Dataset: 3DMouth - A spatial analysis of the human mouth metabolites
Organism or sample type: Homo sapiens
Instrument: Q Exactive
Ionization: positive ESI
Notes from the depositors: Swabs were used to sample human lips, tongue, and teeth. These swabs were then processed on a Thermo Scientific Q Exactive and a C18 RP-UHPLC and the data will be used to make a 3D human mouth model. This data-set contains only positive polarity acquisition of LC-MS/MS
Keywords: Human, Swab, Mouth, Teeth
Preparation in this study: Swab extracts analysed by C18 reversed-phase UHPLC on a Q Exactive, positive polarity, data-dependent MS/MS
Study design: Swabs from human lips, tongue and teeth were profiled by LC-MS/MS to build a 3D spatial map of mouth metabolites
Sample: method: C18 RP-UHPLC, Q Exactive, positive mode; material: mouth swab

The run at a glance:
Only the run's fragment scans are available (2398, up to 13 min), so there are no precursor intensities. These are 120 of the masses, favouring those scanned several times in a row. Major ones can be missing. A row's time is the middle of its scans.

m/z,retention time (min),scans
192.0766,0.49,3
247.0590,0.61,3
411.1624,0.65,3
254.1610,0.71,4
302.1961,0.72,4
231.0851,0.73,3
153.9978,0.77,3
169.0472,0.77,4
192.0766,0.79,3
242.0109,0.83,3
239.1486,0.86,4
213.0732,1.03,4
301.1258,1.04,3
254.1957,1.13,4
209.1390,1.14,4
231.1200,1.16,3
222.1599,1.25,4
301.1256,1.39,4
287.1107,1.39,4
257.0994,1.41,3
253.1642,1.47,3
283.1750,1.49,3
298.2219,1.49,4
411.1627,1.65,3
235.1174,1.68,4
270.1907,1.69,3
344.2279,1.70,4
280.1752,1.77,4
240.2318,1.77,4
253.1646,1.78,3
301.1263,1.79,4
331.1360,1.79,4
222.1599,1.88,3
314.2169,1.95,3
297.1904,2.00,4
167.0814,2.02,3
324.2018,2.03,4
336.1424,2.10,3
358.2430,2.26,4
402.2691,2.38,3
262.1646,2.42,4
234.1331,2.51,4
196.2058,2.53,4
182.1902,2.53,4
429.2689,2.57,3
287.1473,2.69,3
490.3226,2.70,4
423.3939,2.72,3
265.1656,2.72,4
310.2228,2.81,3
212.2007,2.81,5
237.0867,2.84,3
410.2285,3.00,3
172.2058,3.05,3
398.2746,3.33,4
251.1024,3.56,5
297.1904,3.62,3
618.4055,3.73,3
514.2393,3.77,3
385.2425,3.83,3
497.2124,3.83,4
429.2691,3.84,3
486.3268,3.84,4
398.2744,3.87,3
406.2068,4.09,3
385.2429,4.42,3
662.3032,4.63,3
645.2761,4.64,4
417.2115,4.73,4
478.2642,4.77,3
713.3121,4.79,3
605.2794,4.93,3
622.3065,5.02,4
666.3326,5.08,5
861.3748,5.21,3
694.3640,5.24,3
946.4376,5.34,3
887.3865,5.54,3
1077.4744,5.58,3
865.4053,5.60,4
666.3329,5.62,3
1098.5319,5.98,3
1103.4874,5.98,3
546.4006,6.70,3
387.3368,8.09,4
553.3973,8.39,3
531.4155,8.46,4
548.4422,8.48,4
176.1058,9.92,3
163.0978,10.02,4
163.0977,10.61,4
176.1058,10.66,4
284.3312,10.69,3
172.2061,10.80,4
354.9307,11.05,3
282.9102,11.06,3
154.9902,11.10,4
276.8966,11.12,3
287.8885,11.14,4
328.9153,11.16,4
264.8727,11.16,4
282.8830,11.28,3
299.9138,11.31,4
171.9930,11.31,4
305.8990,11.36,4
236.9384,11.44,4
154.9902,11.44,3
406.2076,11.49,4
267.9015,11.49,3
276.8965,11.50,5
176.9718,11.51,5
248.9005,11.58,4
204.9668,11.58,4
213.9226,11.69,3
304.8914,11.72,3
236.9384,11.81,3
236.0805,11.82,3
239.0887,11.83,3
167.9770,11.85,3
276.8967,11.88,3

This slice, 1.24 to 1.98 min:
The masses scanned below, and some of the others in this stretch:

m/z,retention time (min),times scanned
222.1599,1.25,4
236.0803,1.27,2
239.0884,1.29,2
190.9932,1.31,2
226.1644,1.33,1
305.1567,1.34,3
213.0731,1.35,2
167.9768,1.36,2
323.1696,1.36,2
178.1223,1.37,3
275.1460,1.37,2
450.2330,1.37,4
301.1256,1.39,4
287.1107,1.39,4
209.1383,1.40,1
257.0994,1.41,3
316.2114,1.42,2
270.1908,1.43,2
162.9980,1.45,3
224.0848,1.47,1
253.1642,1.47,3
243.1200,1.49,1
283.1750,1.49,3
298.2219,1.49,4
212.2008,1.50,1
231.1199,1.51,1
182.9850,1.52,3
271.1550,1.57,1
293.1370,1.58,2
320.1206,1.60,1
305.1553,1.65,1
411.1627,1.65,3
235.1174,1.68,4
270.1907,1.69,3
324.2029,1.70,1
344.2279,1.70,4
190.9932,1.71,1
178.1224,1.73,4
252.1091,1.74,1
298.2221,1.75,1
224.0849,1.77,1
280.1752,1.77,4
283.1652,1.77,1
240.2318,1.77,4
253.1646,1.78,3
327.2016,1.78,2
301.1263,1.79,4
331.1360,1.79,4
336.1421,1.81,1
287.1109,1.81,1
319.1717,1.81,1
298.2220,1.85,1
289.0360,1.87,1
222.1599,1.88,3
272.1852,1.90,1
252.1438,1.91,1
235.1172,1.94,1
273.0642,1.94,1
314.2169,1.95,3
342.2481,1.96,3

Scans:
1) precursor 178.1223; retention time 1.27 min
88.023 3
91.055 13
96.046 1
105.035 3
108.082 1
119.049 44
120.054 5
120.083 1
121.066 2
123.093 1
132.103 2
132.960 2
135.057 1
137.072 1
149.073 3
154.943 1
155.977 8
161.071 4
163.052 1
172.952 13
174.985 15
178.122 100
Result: Composition C11H16NO+; not identified further.

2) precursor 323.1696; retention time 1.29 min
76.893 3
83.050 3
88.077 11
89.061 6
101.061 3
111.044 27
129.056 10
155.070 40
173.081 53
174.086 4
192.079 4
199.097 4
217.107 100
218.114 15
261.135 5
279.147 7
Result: Fragment formulas: 217.107 C10H17O5+, 111.044 C6H7O2+. Composition C14H27O8+; not identified further. Class: Fatty Acyls.

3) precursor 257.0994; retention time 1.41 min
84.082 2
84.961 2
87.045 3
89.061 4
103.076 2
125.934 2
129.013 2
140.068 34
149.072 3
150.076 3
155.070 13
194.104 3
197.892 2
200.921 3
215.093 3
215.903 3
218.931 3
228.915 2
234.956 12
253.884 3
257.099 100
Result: Composition C10H18NaO6+; not identified further. Another ion of the same compound would help confirm this.

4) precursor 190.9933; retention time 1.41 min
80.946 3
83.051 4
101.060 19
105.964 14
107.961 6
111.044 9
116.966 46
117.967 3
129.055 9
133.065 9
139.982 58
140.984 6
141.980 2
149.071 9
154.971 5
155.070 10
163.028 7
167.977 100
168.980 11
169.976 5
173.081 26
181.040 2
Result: Reads as inorganic or metal-containing ion.

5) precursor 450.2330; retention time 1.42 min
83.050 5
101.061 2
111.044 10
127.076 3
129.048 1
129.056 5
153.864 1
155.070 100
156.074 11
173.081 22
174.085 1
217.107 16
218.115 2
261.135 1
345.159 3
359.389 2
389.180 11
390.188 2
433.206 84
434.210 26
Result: [M+NH4]+ of C20H32O10, probably 1,4,7,14,17,20-hexaoxacyclohexacosane-8,13,21,26-tetrone, O=C1CCCCC(=O)OCCOCCOC(=O)CCCCC(=O)OCCOCCO1. Class: Carboxylic acids and derivatives.
Chance of each structure for C20H32O10 [M+NH4]+:
  1,4,7,14,17,20-hexaoxacyclohexacosane-8,13,21,26-tetrone, O=C1CCCCC(=O)OCCOCCOC(=O)CCCCC(=O)OCCOCCO1: 74%
  not listed: 26%

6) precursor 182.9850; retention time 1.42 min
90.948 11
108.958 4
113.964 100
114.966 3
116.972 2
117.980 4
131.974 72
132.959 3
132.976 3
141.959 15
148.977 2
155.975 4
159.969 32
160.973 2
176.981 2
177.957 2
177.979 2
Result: Reads as inorganic or metal-containing ion.

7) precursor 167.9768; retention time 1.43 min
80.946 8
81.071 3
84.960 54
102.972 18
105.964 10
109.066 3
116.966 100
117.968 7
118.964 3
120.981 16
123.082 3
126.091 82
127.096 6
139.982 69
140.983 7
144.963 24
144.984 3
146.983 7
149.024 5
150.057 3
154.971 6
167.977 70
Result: Reads as inorganic or metal-containing ion.

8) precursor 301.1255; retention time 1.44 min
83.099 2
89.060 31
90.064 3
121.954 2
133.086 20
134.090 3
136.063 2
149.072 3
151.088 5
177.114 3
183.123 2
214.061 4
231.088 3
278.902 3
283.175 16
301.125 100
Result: C13H18N4NaO3+; most likely C13H18N4O3 as [M+Na]+. No structure assigned. Another ion of the same compound would help confirm this.

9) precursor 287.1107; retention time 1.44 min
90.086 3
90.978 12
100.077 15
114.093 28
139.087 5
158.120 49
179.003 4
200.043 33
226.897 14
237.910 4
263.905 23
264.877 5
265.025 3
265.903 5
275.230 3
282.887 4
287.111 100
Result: Reads as inorganic or metal-containing ion. This scan alone may not settle the call.

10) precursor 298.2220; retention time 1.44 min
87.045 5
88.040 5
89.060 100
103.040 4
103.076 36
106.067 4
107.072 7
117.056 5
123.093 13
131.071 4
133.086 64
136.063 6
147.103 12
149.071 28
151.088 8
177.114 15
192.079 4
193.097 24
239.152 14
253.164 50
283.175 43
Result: Fragments: 253.164 C11H25O6+, 89.060 C4H9O2+. C13H32NO6+; most likely C13H28O6 as [M+NH4]+. No structure assigned.

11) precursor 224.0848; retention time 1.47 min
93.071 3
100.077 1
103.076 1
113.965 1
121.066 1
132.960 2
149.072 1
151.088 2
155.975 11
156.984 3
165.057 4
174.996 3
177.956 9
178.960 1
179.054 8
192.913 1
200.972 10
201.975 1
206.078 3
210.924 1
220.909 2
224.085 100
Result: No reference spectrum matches. No formula scored well. Small ions: 93.071 C7H9+.

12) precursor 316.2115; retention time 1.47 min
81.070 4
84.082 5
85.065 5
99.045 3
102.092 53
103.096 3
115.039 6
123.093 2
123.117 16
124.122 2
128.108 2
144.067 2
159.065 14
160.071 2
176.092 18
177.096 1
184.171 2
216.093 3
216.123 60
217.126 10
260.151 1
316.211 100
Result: Fragments: 216.123 C10H18NO4+, 176.092 C7H14NO4+, 102.092 C5H12NO+. [M+H]+ of C16H29NO5; best candidate, uncertain: COC(=O)CCC(=O)OCCN1C(C)(C)CC(O)CC1(C)C.
Chance of each structure for C16H29NO5 [M+H]+:
  COC(=O)CCC(=O)OCCN1C(C)(C)CC(O)CC1(C)C: 63%
  C=C(CC(=O)OC)OOCCN1C(C)(C)CC(O)CC1(C)C: 6%
  COC(=O)CCC(=O)OCCN1C(C)(C)CCC(O)C1(C)C: 3%
  not listed: 28%

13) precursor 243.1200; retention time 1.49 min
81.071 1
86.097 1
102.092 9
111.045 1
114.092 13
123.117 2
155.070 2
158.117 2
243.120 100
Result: Composition C10H20NaO5+; not identified further. Another ion of the same compound would help confirm this.

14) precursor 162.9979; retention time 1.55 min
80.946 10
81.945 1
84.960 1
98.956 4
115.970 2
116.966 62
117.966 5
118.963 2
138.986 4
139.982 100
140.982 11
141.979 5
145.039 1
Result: Reads as inorganic or metal-containing ion.

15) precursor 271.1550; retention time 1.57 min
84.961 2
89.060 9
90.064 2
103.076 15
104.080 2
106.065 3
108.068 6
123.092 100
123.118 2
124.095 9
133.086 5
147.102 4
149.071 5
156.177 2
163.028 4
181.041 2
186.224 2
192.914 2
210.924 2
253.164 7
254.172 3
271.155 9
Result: Fragment formulas: 149.071 C8H9N2O+, 123.092 C7H11N2+. C15H19N4O+; most likely C15H18N4O as [M+H]+. No structure assigned.
Chance of each structure for C15H18N4O [M+H]+:
  1,3-bis(5-amino-2-methylphenyl)urea, Cc1ccc(N)cc1NC(=O)Nc1cc(N)ccc1C: 34%
  1,3-bis(3-amino-4-methylphenyl)urea, Cc1ccc(NC(=O)Nc2ccc(C)c(N)c2)cc1N: 12%
  1,3-bis(3-amino-2-methylphenyl)urea, Cc1c(N)cccc1NC(=O)Nc1cccc(N)c1C: 5%
  not listed: 49%

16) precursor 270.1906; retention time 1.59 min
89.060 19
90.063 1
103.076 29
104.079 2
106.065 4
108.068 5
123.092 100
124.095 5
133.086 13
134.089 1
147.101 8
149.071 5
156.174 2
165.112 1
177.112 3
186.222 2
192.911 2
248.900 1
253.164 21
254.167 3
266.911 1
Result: Assigned product ions: 253.164 C11H25O6+, 147.101 C7H15O3+, 103.076 C5H11O2+, 89.060 C4H9O2+. Composition C11H28NO6+; not identified further.

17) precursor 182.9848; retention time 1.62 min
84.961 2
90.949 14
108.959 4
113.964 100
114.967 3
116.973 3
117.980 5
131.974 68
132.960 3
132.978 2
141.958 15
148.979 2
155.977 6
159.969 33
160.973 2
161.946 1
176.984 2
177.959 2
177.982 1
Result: Reads as inorganic or metal-containing ion.

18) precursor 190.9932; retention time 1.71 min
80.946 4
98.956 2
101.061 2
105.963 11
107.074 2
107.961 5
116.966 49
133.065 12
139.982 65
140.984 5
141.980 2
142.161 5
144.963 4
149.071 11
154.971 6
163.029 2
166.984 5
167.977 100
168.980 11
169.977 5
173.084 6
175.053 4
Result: Reads as inorganic or metal-containing ion.

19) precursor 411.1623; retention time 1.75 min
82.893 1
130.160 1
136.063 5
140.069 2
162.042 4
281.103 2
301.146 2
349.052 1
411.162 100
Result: C16H23N6O7+; most likely C16H22N6O7 as [M+H]+. No structure assigned. This scan alone may not settle the call.

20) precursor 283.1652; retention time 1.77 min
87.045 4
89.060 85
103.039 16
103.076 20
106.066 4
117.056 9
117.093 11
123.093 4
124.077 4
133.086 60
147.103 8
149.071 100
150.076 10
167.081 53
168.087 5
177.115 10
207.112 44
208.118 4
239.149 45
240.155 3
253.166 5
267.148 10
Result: Assigned ions: 207.112 C11H15N2O2+, 167.081 C8H11N2O2+, 149.071 C8H9N2O+. Ion formula probably C14H23N2O4+.

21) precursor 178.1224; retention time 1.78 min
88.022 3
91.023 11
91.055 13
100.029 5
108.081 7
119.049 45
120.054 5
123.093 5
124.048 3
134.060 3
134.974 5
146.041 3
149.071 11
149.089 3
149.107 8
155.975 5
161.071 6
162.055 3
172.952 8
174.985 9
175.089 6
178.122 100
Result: Assigned product ions: 134.060 C8H8NO+, 119.049 C8H7O+, 108.081 C7H10N+, 91.055 C7H7+. C11H16NO+; most likely C11H15NO as [M+H]+. No structure assigned.

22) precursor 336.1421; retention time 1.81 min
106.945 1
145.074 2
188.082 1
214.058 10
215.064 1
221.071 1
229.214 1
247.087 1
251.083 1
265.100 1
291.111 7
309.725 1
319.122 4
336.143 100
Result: Ion formula probably C16H19N5NaO2+. This scan alone may not settle the call.

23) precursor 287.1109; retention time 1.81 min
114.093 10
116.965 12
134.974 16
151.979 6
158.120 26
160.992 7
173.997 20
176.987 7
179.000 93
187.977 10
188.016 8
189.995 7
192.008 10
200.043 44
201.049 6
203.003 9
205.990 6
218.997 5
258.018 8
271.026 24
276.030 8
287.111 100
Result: C12H16N4NaO3+; most likely C12H16N4O3 as [M+Na]+. No structure assigned. Another ion of the same compound would help confirm this.

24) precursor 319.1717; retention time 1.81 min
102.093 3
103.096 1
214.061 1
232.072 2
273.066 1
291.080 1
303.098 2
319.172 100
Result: Composition C13H28NaO7+; not identified further. Another ion of the same compound would help confirm this.

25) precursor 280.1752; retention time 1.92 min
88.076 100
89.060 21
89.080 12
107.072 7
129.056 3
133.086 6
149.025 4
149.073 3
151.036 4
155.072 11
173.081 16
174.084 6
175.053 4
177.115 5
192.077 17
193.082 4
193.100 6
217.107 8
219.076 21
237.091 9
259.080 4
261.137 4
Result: Ion formula probably C12H26NO6+. This scan alone may not settle the call.

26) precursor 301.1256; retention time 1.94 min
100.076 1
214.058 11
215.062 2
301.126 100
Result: C13H18N4NaO3+; most likely C13H18N4O3 as [M+Na]+. No structure assigned. Another ion of the same compound would help confirm this.

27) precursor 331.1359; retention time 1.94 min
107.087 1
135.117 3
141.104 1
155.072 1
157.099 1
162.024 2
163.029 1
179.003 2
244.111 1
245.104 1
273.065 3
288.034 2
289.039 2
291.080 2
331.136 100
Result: Composition C13H24NaO8+; not identified further. Another ion of the same compound would help confirm this.

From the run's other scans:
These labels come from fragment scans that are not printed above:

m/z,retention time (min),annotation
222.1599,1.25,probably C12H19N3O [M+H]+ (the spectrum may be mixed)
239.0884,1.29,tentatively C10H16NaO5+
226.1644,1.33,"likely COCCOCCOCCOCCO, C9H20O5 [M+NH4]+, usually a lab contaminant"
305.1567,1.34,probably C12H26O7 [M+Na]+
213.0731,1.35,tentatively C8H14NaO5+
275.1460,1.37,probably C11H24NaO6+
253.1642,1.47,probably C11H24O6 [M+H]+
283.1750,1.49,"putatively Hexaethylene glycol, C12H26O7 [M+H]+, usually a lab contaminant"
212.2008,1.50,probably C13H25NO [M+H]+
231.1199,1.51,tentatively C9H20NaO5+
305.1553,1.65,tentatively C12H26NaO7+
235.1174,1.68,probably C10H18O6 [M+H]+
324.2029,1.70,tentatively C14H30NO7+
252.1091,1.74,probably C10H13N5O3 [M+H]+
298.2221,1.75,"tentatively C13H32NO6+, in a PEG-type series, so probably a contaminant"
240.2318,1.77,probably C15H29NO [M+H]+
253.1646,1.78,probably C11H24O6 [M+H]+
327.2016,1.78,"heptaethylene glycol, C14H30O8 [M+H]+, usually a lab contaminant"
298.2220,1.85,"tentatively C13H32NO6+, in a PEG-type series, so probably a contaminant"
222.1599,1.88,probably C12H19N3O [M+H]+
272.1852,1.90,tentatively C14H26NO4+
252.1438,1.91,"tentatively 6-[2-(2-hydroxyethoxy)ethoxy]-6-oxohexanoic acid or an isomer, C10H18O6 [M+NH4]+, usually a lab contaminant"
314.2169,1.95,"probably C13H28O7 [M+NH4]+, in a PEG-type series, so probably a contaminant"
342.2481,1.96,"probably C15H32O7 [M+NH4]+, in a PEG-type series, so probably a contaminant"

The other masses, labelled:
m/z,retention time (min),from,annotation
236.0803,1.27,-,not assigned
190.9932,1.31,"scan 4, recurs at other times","probably an inorganic or metal-containing ion (perhaps background, or a peak's tail)"
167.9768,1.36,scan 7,probably an inorganic or metal-containing ion
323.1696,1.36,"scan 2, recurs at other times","C14H27O8+ (perhaps background, or a peak's tail)"
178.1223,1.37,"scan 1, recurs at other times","C11H16NO+ (perhaps background, or a peak's tail)"
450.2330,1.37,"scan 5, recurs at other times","likely 1,4,7,14,17,20-hexaoxacyclohexacosane-8,13,21,26-tetrone, C20H32O10 [M+NH4]+, usually a lab contaminant (perhaps background, or a peak's tail)"
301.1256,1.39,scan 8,probably C13H18N4O3 [M+Na]+
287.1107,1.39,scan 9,probably an inorganic or metal-containing ion
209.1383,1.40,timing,"probably [M+H]+ of the molecule that gives 226.1644 (likely COCCOCCOCCOCCO), usually a lab contaminant"
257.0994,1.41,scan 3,probably C10H18NaO6+
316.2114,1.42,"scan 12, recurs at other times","tentatively COC(=O)CCC(=O)OCCN1C(C)(C)CC(O)CC1(C)C, C16H29NO5 [M+H]+, usually a lab contaminant (perhaps background, or a peak's tail)"
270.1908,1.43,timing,probably [M+NH4]+ of the molecule that gives 253.1642 (C11H24O6)
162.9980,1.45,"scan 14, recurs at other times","probably an inorganic or metal-containing ion (perhaps background, or a peak's tail)"
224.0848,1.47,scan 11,not assigned
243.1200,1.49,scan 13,probably C10H20NaO5+
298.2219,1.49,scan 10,probably C13H28O6 [M+NH4]+
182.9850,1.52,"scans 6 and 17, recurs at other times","probably an inorganic or metal-containing ion (perhaps background, or a peak's tail)"
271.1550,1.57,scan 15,probably C15H18N4O [M+H]+
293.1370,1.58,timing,probably [M+Na]+ of the molecule that gives 271.1550 (C15H18N4O)
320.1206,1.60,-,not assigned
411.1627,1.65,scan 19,probably C16H22N6O7 [M+H]+
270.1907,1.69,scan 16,"probably C11H28NO6+, in a PEG-type series, so probably a contaminant"
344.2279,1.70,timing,"probably [M+NH4]+ of the molecule that gives 327.2016 (heptaethylene glycol), usually a lab contaminant"
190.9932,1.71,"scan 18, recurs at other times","probably an inorganic or metal-containing ion (perhaps background, or a peak's tail)"
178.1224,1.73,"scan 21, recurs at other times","probably C11H15NO [M+H]+ (perhaps background, or a peak's tail)"
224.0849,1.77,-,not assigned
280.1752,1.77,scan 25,tentatively C12H26NO6+
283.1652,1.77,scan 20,tentatively C14H23N2O4+
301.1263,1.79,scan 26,probably C13H18N4O3 [M+Na]+
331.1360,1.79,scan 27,probably C13H24NaO8+
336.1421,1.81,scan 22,tentatively C16H19N5NaO2+
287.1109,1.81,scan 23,probably C12H16N4O3 [M+Na]+
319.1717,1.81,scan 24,probably C13H28NaO7+
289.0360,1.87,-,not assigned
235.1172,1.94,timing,"probably [M+H]+ of the molecule that gives 252.1438 (C10H18O6), usually a lab contaminant"
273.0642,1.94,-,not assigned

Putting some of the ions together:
- At 1.33 min, 2 masses probably come from one molecule, likely COCCOCCOCCOCCO (C9H20O5), usually a lab contaminant: 226.1644 [M+NH4]+ and 209.1383 [M+H]+.
- At 1.47 min, 2 masses probably come from one molecule, C11H24O6: 253.1642 [M+H]+ and 270.1908 [M+NH4]+.
- At 1.57 min, 2 masses probably come from one molecule, C15H18N4O: 271.1550 [M+H]+ and 293.1370 [M+Na]+.
- At 1.78 min, 2 masses probably come from one molecule, heptaethylene glycol (C14H30O8), usually a lab contaminant: 327.2016 [M+H]+ and 344.2279 [M+NH4]+.
- At 1.91 min, 2 masses probably come from one molecule, tentatively 6-[2-(2-hydroxyethoxy)ethoxy]-6-oxohexanoic acid or an isomer (C10H18O6), usually a lab contaminant: 252.1438 [M+NH4]+ and 235.1172 [M+H]+.